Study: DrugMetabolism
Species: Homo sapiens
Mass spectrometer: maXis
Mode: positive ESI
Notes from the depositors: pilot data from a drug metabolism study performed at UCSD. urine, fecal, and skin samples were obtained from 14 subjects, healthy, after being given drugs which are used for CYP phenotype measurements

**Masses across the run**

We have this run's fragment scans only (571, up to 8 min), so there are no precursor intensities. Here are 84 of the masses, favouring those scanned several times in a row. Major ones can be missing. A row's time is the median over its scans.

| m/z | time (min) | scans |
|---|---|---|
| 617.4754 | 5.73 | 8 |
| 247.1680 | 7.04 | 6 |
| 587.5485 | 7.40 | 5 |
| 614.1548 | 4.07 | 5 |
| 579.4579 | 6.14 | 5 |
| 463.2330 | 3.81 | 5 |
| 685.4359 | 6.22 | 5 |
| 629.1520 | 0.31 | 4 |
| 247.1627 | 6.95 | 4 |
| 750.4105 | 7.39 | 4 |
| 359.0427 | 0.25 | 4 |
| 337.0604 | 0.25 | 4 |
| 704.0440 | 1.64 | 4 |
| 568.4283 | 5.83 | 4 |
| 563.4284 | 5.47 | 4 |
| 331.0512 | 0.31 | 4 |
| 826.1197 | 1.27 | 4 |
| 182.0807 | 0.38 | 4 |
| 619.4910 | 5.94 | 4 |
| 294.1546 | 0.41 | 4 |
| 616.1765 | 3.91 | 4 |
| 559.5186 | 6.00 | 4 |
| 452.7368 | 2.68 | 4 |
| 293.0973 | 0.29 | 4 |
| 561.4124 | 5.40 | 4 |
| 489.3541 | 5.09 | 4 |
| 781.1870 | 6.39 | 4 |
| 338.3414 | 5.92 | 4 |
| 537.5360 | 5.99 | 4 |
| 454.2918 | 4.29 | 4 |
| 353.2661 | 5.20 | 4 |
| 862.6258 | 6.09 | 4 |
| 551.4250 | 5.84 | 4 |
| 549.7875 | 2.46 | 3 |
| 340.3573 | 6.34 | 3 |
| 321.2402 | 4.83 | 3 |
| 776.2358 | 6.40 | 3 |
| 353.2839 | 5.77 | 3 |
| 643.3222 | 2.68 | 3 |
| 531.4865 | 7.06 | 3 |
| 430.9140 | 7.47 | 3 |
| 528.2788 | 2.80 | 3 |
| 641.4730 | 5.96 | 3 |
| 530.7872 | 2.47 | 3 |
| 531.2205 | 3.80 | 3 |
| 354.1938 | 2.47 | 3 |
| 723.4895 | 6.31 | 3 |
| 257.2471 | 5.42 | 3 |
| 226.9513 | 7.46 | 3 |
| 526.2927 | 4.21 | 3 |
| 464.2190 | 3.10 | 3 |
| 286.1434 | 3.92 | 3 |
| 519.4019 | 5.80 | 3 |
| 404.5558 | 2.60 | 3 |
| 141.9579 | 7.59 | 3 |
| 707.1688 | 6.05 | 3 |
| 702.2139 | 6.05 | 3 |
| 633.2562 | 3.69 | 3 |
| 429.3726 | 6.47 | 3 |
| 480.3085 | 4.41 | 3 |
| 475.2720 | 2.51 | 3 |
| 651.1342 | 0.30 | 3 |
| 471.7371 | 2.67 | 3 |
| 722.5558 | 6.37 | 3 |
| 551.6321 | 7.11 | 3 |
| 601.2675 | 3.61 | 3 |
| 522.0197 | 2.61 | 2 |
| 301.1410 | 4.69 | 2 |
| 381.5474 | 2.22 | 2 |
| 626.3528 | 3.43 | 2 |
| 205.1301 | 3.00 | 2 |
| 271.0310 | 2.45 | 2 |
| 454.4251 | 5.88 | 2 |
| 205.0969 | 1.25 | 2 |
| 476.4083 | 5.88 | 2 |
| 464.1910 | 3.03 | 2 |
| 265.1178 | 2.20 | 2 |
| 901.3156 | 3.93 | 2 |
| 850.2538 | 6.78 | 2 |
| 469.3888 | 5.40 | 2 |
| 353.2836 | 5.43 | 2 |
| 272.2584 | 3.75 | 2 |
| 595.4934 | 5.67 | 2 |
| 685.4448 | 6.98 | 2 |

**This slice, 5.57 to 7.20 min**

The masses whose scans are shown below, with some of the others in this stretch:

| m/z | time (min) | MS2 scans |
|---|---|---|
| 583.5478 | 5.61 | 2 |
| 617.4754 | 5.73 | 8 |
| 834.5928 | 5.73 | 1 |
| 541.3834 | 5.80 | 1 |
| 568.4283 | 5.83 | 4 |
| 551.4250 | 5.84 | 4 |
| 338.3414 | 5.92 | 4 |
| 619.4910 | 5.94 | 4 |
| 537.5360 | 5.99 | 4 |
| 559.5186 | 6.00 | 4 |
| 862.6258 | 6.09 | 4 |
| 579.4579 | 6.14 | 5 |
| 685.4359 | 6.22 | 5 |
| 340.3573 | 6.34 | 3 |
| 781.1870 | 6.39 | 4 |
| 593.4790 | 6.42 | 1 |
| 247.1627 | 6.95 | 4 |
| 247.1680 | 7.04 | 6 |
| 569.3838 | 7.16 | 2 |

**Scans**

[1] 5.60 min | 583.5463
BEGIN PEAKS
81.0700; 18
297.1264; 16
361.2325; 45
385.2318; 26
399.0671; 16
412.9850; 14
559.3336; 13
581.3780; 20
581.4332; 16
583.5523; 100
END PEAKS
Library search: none. No confident formula. Low-mass fragments fit 81.0700 C6H9+.

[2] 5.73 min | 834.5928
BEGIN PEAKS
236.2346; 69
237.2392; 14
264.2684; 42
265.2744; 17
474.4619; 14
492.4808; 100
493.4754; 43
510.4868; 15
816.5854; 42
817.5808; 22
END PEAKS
The ion is C44H84NO13+. (p = 0.99). Likely class: Sphingolipids.
Assigned peaks:
816.5854 C44H82NO12+ loss of H2O
510.4868 C32H64NO3+
474.4619 C32H60NO+
264.2684 C18H34N+
236.2346 C16H30N+

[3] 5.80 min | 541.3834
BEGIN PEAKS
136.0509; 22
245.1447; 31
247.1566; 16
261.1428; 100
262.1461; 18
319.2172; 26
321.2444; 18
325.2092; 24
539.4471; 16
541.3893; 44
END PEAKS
Tentative composition C32H54NaO5+. This ion alone may not settle the call.

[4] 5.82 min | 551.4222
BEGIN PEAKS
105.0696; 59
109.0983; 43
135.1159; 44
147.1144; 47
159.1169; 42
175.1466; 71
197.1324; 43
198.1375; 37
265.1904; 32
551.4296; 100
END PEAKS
Tentative composition C40H55O+. This scan alone may not settle the call.

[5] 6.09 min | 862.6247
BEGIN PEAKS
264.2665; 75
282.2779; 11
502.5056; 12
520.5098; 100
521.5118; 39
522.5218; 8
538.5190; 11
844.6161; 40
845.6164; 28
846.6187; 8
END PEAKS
Level 3: C46H87NO13 | [M+H]+ | Hex2Cer 18:1;O2/16:0 or isomer. Double-bond positions are not determined. Compound class: dihexosylceramide.
Assigned peaks:
844.6161 C46H86NO12+ loss of H2O
538.5190 C34H68NO3+
520.5098 C34H66NO2+
282.2779 C18H36NO+
264.2665 C18H34N+

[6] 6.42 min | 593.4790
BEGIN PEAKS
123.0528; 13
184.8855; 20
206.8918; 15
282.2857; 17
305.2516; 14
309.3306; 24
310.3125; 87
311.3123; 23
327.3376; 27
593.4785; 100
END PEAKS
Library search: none. No confident formula.

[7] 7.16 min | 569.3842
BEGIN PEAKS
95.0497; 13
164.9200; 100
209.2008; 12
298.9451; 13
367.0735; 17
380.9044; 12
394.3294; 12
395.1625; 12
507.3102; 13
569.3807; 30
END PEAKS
The ion is C33H54NaO6+. This ion alone may not settle the call. Much of the strong signal is not assigned to this ion.

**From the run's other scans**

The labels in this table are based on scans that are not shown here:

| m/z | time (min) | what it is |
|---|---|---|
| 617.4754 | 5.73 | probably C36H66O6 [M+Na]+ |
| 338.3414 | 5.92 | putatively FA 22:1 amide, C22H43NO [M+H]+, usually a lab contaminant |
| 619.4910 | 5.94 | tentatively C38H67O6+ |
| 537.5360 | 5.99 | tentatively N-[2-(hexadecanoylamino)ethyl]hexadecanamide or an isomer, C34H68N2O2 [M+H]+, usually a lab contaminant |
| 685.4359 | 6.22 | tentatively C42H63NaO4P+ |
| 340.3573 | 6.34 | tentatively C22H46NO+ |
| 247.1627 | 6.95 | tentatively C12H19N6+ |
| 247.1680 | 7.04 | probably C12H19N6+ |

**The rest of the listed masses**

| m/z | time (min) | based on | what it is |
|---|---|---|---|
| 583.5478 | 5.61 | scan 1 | unlabelled |
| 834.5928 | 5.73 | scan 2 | C44H84NO13+ |
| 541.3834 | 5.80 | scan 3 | tentatively C32H54NaO5+ |
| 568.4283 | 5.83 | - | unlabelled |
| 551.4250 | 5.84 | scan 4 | tentatively C40H55O+ |
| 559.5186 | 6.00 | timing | probably [M+Na]+ of the molecule that gives 537.5360 (tentatively N-[2-(hexadecanoylamino)ethyl]hexadecanamide or an isomer), usually a lab contaminant |
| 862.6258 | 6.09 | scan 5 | tentatively Hex2Cer 18:1;O2/16:0 or an isomer, C46H87NO13 [M+H]+ |
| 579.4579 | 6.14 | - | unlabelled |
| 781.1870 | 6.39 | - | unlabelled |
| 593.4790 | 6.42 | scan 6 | unlabelled |
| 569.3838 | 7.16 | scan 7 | probably C33H54NaO6+ (the spectrum may be mixed) |

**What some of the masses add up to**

- At 5.99 min, 2 masses probably come from one molecule, tentatively N-[2-(hexadecanoylamino)ethyl]hexadecanamide or an isomer (C34H68N2O2), usually a lab contaminant: 537.5360 [M+H]+ and 559.5186 [M+Na]+.